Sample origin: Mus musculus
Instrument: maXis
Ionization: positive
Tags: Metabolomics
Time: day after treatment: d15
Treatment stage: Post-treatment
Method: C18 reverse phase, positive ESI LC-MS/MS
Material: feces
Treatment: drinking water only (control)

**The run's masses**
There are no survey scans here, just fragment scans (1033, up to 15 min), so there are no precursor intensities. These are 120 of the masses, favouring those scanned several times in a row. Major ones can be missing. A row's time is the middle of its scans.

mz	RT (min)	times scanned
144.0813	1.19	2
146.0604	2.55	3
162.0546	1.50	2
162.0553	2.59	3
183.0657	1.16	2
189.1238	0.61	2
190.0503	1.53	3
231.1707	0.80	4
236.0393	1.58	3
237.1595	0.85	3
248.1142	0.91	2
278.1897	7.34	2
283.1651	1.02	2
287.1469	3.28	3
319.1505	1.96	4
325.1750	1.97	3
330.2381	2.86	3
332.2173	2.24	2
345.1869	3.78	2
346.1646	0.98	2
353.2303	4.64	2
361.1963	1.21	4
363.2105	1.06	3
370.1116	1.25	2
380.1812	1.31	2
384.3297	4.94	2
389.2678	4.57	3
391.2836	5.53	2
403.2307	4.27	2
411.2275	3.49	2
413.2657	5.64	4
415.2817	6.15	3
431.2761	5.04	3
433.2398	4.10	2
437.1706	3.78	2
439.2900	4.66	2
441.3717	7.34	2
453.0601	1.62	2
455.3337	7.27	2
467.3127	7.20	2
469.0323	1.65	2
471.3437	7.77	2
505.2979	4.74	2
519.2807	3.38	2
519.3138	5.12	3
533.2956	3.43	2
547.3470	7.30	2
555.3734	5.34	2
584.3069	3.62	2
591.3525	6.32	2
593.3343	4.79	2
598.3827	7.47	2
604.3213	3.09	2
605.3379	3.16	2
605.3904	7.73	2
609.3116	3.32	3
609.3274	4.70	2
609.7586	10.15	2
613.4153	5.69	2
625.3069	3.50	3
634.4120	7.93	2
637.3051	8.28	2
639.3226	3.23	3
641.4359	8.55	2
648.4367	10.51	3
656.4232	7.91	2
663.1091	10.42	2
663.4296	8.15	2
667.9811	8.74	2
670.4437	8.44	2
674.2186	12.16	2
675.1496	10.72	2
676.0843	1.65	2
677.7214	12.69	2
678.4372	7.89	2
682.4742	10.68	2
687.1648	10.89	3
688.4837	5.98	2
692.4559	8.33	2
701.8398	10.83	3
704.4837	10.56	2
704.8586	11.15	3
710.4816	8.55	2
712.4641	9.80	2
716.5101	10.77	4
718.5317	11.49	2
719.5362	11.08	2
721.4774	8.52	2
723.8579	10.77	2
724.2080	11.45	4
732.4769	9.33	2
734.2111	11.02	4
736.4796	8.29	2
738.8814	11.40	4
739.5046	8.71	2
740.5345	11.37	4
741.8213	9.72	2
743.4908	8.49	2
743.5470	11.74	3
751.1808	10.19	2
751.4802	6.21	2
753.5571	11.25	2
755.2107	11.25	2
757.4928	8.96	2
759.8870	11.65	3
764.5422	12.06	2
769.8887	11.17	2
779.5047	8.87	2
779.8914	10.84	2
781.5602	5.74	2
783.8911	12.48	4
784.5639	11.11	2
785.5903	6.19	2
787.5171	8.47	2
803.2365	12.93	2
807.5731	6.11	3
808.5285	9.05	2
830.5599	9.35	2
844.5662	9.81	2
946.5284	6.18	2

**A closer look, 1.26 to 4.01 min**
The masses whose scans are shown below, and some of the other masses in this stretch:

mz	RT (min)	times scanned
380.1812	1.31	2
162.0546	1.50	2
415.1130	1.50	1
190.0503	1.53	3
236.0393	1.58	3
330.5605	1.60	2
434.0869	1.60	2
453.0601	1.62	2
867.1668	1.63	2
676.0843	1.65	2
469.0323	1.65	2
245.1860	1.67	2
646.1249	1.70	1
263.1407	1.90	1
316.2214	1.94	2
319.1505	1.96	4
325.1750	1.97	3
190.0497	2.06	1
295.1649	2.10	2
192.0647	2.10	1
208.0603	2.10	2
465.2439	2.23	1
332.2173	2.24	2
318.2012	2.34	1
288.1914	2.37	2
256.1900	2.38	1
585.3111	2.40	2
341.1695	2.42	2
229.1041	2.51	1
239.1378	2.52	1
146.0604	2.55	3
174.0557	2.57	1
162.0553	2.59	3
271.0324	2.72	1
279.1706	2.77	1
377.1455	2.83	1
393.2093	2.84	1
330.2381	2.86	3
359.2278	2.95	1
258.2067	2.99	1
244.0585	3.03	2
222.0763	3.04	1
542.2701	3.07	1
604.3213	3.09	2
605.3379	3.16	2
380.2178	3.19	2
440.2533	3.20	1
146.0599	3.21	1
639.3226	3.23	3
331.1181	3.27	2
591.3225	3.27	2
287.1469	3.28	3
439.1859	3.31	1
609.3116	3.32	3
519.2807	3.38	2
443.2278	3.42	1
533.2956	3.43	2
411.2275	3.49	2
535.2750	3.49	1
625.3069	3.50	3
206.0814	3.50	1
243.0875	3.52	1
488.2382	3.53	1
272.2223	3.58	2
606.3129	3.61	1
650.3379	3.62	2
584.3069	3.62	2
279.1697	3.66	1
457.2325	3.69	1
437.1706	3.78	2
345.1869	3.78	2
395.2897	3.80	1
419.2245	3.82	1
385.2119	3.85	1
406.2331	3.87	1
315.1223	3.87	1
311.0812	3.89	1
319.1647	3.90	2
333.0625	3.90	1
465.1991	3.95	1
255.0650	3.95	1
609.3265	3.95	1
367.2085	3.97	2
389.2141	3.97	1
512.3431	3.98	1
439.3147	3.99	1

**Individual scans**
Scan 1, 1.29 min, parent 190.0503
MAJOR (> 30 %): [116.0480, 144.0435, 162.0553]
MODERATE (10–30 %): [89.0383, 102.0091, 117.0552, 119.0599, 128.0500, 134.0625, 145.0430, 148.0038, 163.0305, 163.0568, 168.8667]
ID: C10H8NO3+; most likely C10H7NO3 as [M+H]+. No structure assigned.

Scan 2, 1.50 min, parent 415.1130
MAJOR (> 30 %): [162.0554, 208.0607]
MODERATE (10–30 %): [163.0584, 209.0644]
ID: Composition C20H19N2O8+; not identified further. (p = 0.98).
Peaks:
162.0554 C9H8NO2+
208.0607 C10H10NO4+

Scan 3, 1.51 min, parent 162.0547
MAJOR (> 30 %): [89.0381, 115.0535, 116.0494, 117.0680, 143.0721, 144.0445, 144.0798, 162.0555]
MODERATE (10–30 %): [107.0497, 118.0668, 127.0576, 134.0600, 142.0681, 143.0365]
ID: C9H8NO2+; most likely C9H7NO2 as [M+H]+. No structure assigned.

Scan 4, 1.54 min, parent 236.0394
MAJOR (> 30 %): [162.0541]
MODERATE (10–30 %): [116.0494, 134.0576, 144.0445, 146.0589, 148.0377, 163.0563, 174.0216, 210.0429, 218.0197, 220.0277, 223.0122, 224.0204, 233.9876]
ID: Fragments with one fitting formula: 116.0494 C8H6N+.

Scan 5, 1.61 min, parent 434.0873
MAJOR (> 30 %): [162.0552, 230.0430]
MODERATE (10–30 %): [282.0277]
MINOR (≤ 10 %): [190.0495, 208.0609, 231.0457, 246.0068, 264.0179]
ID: Tentative formulas, best first: C18H21NNaO8S+ 0.16.

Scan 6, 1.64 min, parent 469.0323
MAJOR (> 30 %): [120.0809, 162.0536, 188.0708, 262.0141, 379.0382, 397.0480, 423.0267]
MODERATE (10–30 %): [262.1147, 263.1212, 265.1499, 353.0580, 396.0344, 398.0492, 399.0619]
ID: Mass differences fit CH2O2 to 423.0267. Fragments with one fitting formula: 120.0809 C8H10N+.

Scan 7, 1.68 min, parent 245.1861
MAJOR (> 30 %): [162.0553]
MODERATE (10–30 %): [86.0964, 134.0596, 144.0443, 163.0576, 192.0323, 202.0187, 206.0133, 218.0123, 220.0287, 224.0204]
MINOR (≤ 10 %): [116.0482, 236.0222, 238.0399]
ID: Fragments with one fitting formula: 86.0964 C5H12N+.

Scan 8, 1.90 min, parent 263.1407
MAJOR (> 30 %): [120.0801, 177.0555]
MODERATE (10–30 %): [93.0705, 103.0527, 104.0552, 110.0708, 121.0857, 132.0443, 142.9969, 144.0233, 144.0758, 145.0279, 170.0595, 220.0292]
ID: Ion formula probably C14H19N2O3+. This scan alone may not settle the call. (p = 0.72).
Peaks:
93.0705 C7H9+
120.0801 C8H10N+
132.0443 C8H6NO+
145.0279 C9H5O2+
170.0595 C11H8NO+
177.0555 C10H9O3+

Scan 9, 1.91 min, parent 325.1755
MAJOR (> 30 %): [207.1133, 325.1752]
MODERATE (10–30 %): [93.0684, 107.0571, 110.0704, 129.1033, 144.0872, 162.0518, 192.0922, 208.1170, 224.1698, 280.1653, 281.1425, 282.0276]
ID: Ion formula probably C16H25N2O5+. This scan alone may not settle the call.

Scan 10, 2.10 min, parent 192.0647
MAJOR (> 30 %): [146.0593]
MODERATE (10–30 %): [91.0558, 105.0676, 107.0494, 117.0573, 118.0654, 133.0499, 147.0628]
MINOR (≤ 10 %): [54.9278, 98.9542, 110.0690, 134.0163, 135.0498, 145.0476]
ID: Composition C10H10NO3+; not identified further. (p = 0.96).
Candidates for C10H9NO3 [M+H]+, with the chance of each:
5-hydroxyindole-3-acetic acid, O=C(O)Cc1c[nH]c2ccc(O)cc12: 28%
not listed: 72%
Peaks:
107.0494 C7H7O+
117.0573 C8H7N+•
118.0654 C8H8N+
146.0593 C9H8NO+

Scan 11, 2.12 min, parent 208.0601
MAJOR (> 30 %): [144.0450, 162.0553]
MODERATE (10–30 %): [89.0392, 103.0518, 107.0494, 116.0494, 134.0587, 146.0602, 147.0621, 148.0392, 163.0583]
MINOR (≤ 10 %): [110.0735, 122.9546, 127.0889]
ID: Composition C10H10NO4+; not identified further. (p = 0.99).
Peaks:
89.0392 C7H5+
107.0494 C7H7O+
116.0494 C8H6N+
144.0450 C9H6NO+
146.0602 C9H8NO+
148.0392 C8H6NO2+
162.0553 C9H8NO2+

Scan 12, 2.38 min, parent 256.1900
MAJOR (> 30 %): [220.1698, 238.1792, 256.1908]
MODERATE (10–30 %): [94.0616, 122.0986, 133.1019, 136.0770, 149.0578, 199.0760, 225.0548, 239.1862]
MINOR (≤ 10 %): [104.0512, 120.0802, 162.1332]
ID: Composition C14H26NO3+; not identified further. (p = 0.95).
Peaks:
120.0802 C8H10N+
133.1019 C10H13+
220.1698 C14H22NO+
238.1792 C14H24NO2+
256.1908 C14H26NO3+ (precursor)

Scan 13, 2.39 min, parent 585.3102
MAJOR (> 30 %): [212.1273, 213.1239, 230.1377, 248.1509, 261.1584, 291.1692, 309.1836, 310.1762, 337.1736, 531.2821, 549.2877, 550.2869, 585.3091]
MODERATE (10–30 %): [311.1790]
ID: C27H45N4O10+; most likely C27H44N4O10 as [M+H]+. No structure assigned. (p = 0.90). Likely class: Carboxylic acids and derivatives.
Candidates for C27H44N4O10 [M+H]+, with the chance of each:
CC(C)CC(NCC(=O)C(O)C(O)C(O)CO)C(=O)N1CCCC1C(=O)N1CCCC1C(=O)N1CCCC1C(=O)O (in silico): 15%
CCC(C)C(NCC(=O)C(O)C(O)C(O)CO)C(=O)N1CCCC1C(=O)N1CCCC1C(=O)N1CCCC1C(=O)O (in silico): 5%
not listed: 80%
Peaks:
212.1273 C11H18NO3+
213.1239 C10H17N2O3+
230.1377 C11H20NO4+
248.1509 C14H20N2O2+•
261.1584 C15H21N2O2+
291.1692 C16H23N2O3+
309.1836 C21H25O2+
310.1762 C15H24N3O4+
531.2821 C27H39N4O7+
585.3091 C27H45N4O10+ (precursor)

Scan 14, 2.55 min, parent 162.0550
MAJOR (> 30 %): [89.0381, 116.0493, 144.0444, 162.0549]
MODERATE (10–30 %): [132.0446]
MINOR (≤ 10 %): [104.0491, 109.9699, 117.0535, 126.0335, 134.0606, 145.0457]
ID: Composition C9H8NO2+; not identified further. (p = 1.00). Likely class: Quinolines and derivatives.
Peaks:
89.0381 C7H5+
116.0493 C8H6N+
132.0446 C8H6NO+
144.0444 C9H6NO+
162.0549 C9H8NO2+ (precursor)

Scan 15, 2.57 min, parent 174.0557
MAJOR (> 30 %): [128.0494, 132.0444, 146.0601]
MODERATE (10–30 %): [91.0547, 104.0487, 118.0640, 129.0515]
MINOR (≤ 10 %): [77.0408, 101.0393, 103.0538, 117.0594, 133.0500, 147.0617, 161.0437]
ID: Composition C10H8NO2+; not identified further. (p = 1.00). Likely class: Indoles and derivatives.
Peaks:
91.0547 C7H7+
104.0487 C7H6N+
128.0494 C9H6N+
132.0444 C8H6NO+
146.0601 C9H8NO+

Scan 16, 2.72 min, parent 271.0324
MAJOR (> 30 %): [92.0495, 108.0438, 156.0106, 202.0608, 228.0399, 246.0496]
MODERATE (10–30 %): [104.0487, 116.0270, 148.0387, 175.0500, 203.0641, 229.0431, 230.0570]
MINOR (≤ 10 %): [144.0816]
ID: [M+H]+ of C9H10N4O2S2: sulfamethizole, Cc1nnc(NS(=O)(=O)c2ccc(N)cc2)s1. (p = 0.90). Likely class: Benzene and substituted derivatives.
Candidates for C9H10N4O2S2 [M+H]+, with the chance of each:
sulfamethizole, Cc1nnc(NS(=O)(=O)c2ccc(N)cc2)s1: 90%
not listed: 10%
Peaks:
92.0495 C6H6N+ (piece *c1ccc(N)cc1)
104.0487 C7H6N+
108.0438 C6H6NO+
116.0270 C3H6N3S+
148.0387 C8H6NO2+
156.0106 C6H6NO2S+ (piece *S(=O)(=O)c1ccc(N)cc1)
175.0500 C9H7N2O2+

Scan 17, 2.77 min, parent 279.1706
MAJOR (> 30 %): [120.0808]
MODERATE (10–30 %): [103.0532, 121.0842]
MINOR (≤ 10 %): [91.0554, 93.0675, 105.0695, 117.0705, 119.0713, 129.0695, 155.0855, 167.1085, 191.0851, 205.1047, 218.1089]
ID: Tentative: Phenylalanylisoleucine (C15H22N2O3, [M+H]+), CCC(C)C(NC(=O)C(N)Cc1ccccc1)C(=O)O, or a close isomer. Alternative with the same formula: H-Phe-Leu-OH (CC(C)CC(NC(=O)C(N)Cc1ccccc1)C(=O)O). (Carboxylic acids and derivatives).
Peaks:
103.0532 C8H7+
120.0808 C8H10N+

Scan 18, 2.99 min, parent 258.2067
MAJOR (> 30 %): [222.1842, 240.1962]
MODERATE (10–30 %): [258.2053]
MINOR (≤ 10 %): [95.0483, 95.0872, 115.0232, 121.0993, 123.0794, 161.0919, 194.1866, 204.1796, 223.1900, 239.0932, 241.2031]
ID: Composition C14H28NO3+; not identified further. (p = 0.96).
Peaks:
95.0483 C6H7O+
123.0794 C8H11O+
222.1842 C14H24NO+
240.1962 C14H26NO2+
258.2053 C14H28NO3+ (precursor)

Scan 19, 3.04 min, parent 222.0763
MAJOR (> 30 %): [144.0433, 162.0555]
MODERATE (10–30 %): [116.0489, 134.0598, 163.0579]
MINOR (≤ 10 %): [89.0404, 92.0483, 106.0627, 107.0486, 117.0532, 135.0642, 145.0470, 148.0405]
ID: C11H12NO4+; most likely C11H11NO4 as [M+H]+. No structure assigned. (p = 0.96). Likely class: Indoles and derivatives.
Candidates for C11H11NO4 [M+H]+, with the chance of each:
3,5-dihydroxy-3-(2-oxopropyl)-1H-indol-2-one, CC(=O)CC1(O)C(=O)Nc2ccc(O)cc21: 22%
Methyl 5-hydroxyoxindole-3-acetate, COC(=O)CC1C(=O)Nc2ccc(O)cc21: 16%
(7-hydroxy-2-oxo-3,4-dihydro-1H-quinolin-3-yl) acetate, CC(=O)OC1Cc2ccc(O)cc2NC1=O: 3%
not listed: 59%
Peaks:
116.0489 C8H6N+
134.0598 C8H8NO+
144.0433 C9H6NO+
162.0555 C9H8NO2+

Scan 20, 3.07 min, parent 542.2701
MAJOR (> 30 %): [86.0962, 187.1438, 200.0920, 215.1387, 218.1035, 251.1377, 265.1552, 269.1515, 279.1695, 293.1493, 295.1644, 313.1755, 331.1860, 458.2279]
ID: C25H40N3O10+; most likely C25H39N3O10 as [M+H]+. No structure assigned. (p = 0.94). Likely class: Carboxylic acids and derivatives.
Candidates for C25H39N3O10 [M+H]+, with the chance of each:
CC(C)CC(NC(=O)C(NCC(=O)C(O)C(O)C(O)CO)C(C)O)C(=O)NC(Cc1ccccc1)C(=O)O (in silico): 18%
CCC(C)C(NC(=O)C(NCC(=O)C(O)C(O)C(O)CO)C(C)O)C(=O)NC(Cc1ccccc1)C(=O)O (in silico): 3%
not listed: 79%
Peaks:
86.0962 C5H12N+
187.1438 C9H19N2O2+
200.0920 C9H14NO4+
215.1387 C10H19N2O3+
218.1035 C12H14N2O2+•
251.1377 C13H19N2O3+
265.1552 C14H21N2O3+
269.1515 C16H19N3O+•
279.1695 C15H23N2O3+
293.1493 C15H21N2O4+
295.1644 C15H23N2O4+
313.1755 C15H25N2O5+
331.1860 C15H27N2O6+
458.2279 C24H32N3O6+

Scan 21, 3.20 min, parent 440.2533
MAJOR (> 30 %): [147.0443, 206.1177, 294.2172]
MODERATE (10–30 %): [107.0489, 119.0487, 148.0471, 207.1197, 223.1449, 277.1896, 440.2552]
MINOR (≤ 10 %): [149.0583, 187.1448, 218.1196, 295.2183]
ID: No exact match. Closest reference: Dicoumaroyl Spermidine, O=C(C=Cc1ccc(O)cc1)NCCCCNCCCNC(=O)C=Cc1ccc(O)cc1 ([M+H]+ 438.2387), shifted by +2.0157 (+H2). That gives C25H33N3O4 ([M+H]+). Treat the relationship as a lead only.
Peaks:
119.0487 C8H7O+
147.0443 C9H7O2+
206.1177 C12H16NO2+
223.1449 C12H19N2O2+
277.1896 C16H25N2O2+
294.2172 C16H28N3O2+
440.2552 C25H34N3O4+ (precursor)

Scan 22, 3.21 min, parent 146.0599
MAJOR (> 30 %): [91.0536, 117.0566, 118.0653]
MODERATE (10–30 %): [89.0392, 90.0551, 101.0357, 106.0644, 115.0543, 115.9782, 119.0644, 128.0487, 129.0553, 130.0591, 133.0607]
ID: Composition C9H8NO+; not identified further. (p = 1.00). Likely class: Indoles and derivatives.
Peaks:
89.0392 C7H5+
91.0536 C7H7+
117.0566 C8H7N+•
118.0653 C8H8N+
128.0487 C9H6N+

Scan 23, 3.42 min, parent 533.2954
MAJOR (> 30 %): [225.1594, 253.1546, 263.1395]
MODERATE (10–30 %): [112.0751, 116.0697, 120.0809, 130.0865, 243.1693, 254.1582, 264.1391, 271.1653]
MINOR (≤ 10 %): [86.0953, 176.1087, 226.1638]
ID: C27H41N4O7+; most likely C27H40N4O7 as [M+H]+. No structure assigned. (p = 0.91).
Peaks:
112.0751 C6H10NO+
116.0697 C5H10NO2+
120.0809 C8H10N+
130.0865 C6H12NO2+
225.1594 C12H21N2O2+
243.1693 C12H23N2O3+
253.1546 C13H21N2O3+
263.1395 C14H19N2O3+
264.1391 C18H18NO+
271.1653 C13H23N2O4+

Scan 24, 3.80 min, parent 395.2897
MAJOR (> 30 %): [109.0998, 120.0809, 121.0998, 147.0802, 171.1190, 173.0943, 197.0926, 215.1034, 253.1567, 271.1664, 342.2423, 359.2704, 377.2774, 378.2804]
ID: Ion formula probably C22H39N2O4+. This scan alone may not settle the call.

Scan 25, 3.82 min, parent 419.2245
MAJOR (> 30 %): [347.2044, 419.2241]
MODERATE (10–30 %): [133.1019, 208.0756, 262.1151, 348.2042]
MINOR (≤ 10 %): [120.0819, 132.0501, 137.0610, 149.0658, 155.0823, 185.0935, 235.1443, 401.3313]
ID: C18H36NaO9+; most likely C18H36O9 as [M+Na]+. No structure assigned. This scan alone may not settle the call. (p = 0.79).
Candidates for C18H36O9 [M+Na]+, with the chance of each:
CCCOCCOCCOCCOCCOCCOCCOCCC(=O)O: 4%
O=C(O)CCOCCCOCCCOCCCOCCCOCC(O)CO (in silico): 3%
CC(C)OCCOCCOCCOCCOCCOCCOCCC(=O)O: 3%
not listed: 90%
Peaks:
133.1019 C10H13+
419.2241 C18H36NaO9+ (precursor)

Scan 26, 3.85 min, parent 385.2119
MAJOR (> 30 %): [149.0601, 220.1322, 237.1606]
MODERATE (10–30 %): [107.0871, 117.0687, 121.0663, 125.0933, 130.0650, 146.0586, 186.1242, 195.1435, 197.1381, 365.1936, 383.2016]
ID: Ion formula probably C22H29N2O4+. (p = 0.82).
Peaks:
130.0650 C9H8N+
149.0601 C9H9O2+
220.1322 C13H18NO2+
237.1606 C13H21N2O2+

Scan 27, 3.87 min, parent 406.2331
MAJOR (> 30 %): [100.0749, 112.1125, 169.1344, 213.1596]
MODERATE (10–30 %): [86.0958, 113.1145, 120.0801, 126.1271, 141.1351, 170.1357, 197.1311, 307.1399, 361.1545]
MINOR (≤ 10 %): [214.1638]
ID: Ion formula probably C21H32N3O5+. (p = 0.71).
Peaks:
86.0958 C5H12N+
100.0749 C5H10NO+
112.1125 C7H14N+
120.0801 C8H10N+
126.1271 C8H16N+
169.1344 C9H17N2O+
197.1311 C15H17+
213.1596 C11H21N2O2+
307.1399 C16H21NO5+•

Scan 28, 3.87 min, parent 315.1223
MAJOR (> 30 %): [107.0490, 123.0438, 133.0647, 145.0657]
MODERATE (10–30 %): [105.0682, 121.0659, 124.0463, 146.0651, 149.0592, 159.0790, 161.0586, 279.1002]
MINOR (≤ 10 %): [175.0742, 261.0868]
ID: C18H19O5+; most likely C18H18O5 as [M+H]+. No structure assigned. (p = 0.90).
Candidates for C18H18O5 [M+H]+, with the chance of each:
5-Hydroxyenterolactone, O=C1OCC(Cc2cccc(O)c2)C1Cc1cc(O)cc(O)c1: 21%
4'-Hydroxyenterolactone, O=C1OCC(Cc2ccc(O)c(O)c2)C1Cc1cccc(O)c1: 10%
4-Hydroxyenterolactone, O=C1OCC(Cc2cccc(O)c2)C1Cc1ccc(O)c(O)c1: 8%
2-Hydroxyenterolactone, O=C1OCC(Cc2cccc(O)c2)C1Cc1cccc(O)c1O: 4%
6-Hydroxyenterolactone, O=C1OCC(Cc2cccc(O)c2)C1Cc1cc(O)ccc1O: 4%
not listed: 53%
Peaks:
107.0490 C7H7O+
123.0438 C7H7O2+
133.0647 C9H9O+
145.0657 C10H9O+
149.0592 C9H9O2+
161.0586 C10H9O2+
175.0742 C11H11O2+
279.1002 C18H15O3+

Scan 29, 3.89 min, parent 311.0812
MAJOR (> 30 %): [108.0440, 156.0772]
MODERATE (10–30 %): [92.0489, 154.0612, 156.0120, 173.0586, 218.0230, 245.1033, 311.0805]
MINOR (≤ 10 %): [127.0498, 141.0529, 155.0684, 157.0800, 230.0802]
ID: [M+H]+ of C12H14N4O4S, probably Sulfadimethoxine, COc1cc(NS(=O)(=O)c2ccc(N)cc2)nc(OC)n1. (p = 0.78). Likely class: Benzene and substituted derivatives.
Candidates for C12H14N4O4S [M+H]+, with the chance of each:
Sulfadimethoxine, COc1cc(NS(=O)(=O)c2ccc(N)cc2)nc(OC)n1: 78%
sulphamoprine, COc1cc(OC)nc(NS(=O)(=O)c2ccc(N)cc2)n1: 9%
Sulfadoxine, COc1ncnc(NS(=O)(=O)c2ccc(N)cc2)c1OC: 5%
not listed: 8%
Peaks:
92.0489 C6H6N+ (piece *c1ccc(N)cc1)
108.0440 C6H6NO+
127.0498 C5H7N2O2+
154.0612 C6H8N3O2+ (piece *Nc1cc(OC)nc(OC)n1)
156.0120 C6H6NO2S+ (piece *S(=O)(=O)c1ccc(N)cc1)
156.0772 C6H10N3O2+ (piece *Nc1cc(OC)nc(OC)n1)
218.0230 C6H8N3O4S+ (piece *S(=O)(=O)Nc1cc(OC)nc(OC)n1)
245.1033 C12H13N4O2+
311.0805 C12H15N4O4S+ (precursor)

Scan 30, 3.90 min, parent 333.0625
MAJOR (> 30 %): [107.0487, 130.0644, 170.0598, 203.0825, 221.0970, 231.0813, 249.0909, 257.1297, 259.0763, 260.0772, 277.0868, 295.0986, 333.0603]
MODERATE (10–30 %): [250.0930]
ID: Elutes with scan 29, and the two masses fit one molecule, C12H14N4O4S, as [M+H]+ there and [M+Na]+ here. Tentatively Sulfadimethoxine, COc1cc(NS(=O)(=O)c2ccc(N)cc2)nc(OC)n1 (C12H14N4O4S, [M+Na]+). Another ion of the same compound would help confirm this. (p = 0.67).
Peaks:
107.0487 C7H7O+
130.0644 C9H8N+
203.0825 C11H11N2O2+
231.0813 C10H14N3NaS+•
250.0930 C12H14N2O4+•
259.0763 C11H14N3NaOS+•
260.0772 C11H13N2NaO4+•
333.0603 C12H14N4NaO4S+ (precursor)

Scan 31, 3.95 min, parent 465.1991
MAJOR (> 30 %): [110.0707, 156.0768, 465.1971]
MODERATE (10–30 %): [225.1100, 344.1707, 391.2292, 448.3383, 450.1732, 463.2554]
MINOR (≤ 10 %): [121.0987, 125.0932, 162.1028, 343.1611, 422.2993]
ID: C24H30N2NaO6+; most likely C24H30N2O6 as [M+Na]+. No structure assigned. Another ion of the same compound would help confirm this. (p = 0.73).
Peaks:
125.0932 C6H14NaO+
162.1028 C11H14O+•
225.1100 C10H18NaO4+
343.1611 C17H24N2NaO4+
450.1732 C23H27N2NaO6+•
465.1971 C24H30N2NaO6+ (precursor)

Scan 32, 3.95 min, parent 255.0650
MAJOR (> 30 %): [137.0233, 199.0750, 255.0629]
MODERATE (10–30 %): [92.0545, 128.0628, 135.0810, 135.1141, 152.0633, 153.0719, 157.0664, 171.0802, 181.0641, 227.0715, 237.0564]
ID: Tentative formulas, best first: C15H11O4+ 0.95. If right, neutral C15H10O4, [M+H]+. Under C15H11O4+: fragments: 199.0750 C13H11O2+, 181.0641 C13H9O+, 171.0802 C12H11O+, 137.0233 C7H5O3+. Mass differences fit C2H2O3 to 181.0641.

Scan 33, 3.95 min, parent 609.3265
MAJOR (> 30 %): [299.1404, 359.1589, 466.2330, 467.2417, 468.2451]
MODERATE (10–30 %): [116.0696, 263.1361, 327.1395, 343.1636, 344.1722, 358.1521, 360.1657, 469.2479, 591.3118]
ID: C33H45N4O7+; most likely C33H44N4O7 as [M+H]+. No structure assigned. (p = 0.95). Likely class: Tetrapyrroles and derivatives.
Peaks:
299.1404 C17H19N2O3+
327.1395 C23H19O2+
343.1636 C19H23N2O4+
358.1521 C19H22N2O5+•
359.1589 C19H23N2O5+
466.2330 C26H32N3O5+
467.2417 C28H35O6+

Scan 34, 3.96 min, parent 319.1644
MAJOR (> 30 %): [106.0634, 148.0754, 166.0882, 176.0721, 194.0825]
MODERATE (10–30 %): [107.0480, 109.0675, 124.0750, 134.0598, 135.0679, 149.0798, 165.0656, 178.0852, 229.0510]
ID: Ion formula probably C17H23N2O4+. This scan alone may not settle the call.

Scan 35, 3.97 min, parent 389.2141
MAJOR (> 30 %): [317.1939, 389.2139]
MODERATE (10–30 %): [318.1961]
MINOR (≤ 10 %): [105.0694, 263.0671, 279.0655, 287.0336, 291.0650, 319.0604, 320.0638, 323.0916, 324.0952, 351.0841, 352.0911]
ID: C17H34NaO8+; most likely C17H34O8 as [M+Na]+. No structure assigned. (p = 0.78).
Candidates for C17H34O8 [M+Na]+, with the chance of each:
CCCCOCCOCCOCCOCCOCCOCCC(=O)O: 28%
not listed: 72%
Peaks:
105.0694 C8H9+
389.2139 C17H34NaO8+ (precursor)

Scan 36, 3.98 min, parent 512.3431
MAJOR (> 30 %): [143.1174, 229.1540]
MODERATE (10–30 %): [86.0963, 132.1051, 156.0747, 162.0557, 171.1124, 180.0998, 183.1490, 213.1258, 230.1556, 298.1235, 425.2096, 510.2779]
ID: Ion formula probably C25H46N5O6+. (p = 0.56).
Peaks:
86.0963 C5H12N+
143.1174 C7H15N2O+
162.0557 C9H8NO2+
171.1124 C8H15N2O2+
183.1490 C10H19N2O+
213.1258 C13H15N3+•
229.1540 C11H21N2O3+

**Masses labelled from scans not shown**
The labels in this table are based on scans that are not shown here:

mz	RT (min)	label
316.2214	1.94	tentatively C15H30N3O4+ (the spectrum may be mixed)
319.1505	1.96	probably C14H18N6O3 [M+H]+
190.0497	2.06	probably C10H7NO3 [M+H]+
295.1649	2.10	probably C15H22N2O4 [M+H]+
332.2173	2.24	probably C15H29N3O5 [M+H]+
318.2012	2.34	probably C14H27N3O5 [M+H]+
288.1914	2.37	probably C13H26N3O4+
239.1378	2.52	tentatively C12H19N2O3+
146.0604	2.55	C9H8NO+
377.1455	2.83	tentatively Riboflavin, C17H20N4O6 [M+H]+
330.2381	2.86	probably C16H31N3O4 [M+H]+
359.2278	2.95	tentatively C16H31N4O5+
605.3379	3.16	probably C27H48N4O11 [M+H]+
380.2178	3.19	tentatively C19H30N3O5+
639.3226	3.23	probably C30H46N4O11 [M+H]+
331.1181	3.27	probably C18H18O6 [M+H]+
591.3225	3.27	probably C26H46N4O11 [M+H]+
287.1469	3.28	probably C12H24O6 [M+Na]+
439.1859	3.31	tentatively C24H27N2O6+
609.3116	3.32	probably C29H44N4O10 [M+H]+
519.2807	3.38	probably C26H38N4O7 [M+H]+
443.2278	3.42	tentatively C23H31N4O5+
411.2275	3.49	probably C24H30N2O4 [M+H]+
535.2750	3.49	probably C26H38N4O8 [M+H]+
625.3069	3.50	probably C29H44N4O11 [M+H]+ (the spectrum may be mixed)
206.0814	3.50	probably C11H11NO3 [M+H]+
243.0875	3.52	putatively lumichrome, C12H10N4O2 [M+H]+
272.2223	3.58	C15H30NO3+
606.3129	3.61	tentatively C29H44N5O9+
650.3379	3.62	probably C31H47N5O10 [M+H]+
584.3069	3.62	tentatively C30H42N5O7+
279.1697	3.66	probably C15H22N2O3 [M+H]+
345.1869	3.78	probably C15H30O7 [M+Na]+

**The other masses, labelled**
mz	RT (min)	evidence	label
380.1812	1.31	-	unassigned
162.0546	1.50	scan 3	probably C9H7NO2 [M+H]+
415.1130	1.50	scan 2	C20H19N2O8+
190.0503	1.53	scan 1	probably C10H7NO3 [M+H]+
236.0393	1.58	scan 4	unassigned
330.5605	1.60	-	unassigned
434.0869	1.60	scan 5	unassigned
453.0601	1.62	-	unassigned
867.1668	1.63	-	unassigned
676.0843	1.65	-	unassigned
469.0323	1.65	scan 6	unassigned
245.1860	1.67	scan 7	unassigned
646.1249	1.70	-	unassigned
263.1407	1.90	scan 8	tentatively C14H19N2O3+
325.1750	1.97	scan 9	tentatively C16H25N2O5+
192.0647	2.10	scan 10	C10H10NO3+
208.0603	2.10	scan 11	C10H10NO4+
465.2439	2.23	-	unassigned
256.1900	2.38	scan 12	C14H26NO3+
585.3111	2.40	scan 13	probably C27H44N4O10 [M+H]+
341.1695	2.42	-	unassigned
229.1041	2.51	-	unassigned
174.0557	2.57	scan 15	C10H8NO2+
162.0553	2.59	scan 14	C9H8NO2+
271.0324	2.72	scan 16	sulfamethizole, C9H10N4O2S2 [M+H]+, often an added standard
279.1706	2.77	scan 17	tentatively Phenylalanylisoleucine or an isomer, C15H22N2O3 [M+H]+
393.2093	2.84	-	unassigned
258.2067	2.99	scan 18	C14H28NO3+
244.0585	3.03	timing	probably [M+Na]+ of the molecule that gives 222.0763 (C11H11NO4)
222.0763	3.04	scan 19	probably C11H11NO4 [M+H]+
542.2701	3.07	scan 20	probably C25H39N3O10 [M+H]+
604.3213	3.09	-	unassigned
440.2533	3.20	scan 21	probably C25H33N3O4 [M+H]+
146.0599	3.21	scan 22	C9H8NO+
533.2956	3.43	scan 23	probably C27H40N4O7 [M+H]+
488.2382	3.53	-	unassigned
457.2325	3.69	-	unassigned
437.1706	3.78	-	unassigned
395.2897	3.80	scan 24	tentatively C22H39N2O4+
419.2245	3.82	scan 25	probably C18H36O9 [M+Na]+
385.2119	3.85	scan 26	tentatively C22H29N2O4+
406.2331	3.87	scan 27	tentatively C21H32N3O5+
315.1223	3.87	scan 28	probably C18H18O5 [M+H]+
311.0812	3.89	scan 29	likely Sulfadimethoxine, C12H14N4O4S [M+H]+, often an added standard
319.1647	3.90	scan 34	tentatively C17H23N2O4+
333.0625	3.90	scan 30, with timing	probably [M+Na]+ of the molecule that gives 311.0812 (likely Sulfadimethoxine), often an added standard
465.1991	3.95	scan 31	probably C24H30N2O6 [M+Na]+
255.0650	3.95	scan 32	unassigned
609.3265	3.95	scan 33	probably C33H44N4O7 [M+H]+
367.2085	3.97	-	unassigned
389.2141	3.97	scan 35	probably C17H34O8 [M+Na]+
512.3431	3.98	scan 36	tentatively C25H46N5O6+
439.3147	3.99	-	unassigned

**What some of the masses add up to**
- At 3.04 min, 2 masses probably come from one molecule, C11H11NO4: 222.0763 [M+H]+ and 244.0585 [M+Na]+.
- At 3.89 min, 2 masses probably come from one molecule, likely Sulfadimethoxine (C12H14N4O4S), often an added standard: 311.0812 [M+H]+ and 333.0625 [M+Na]+.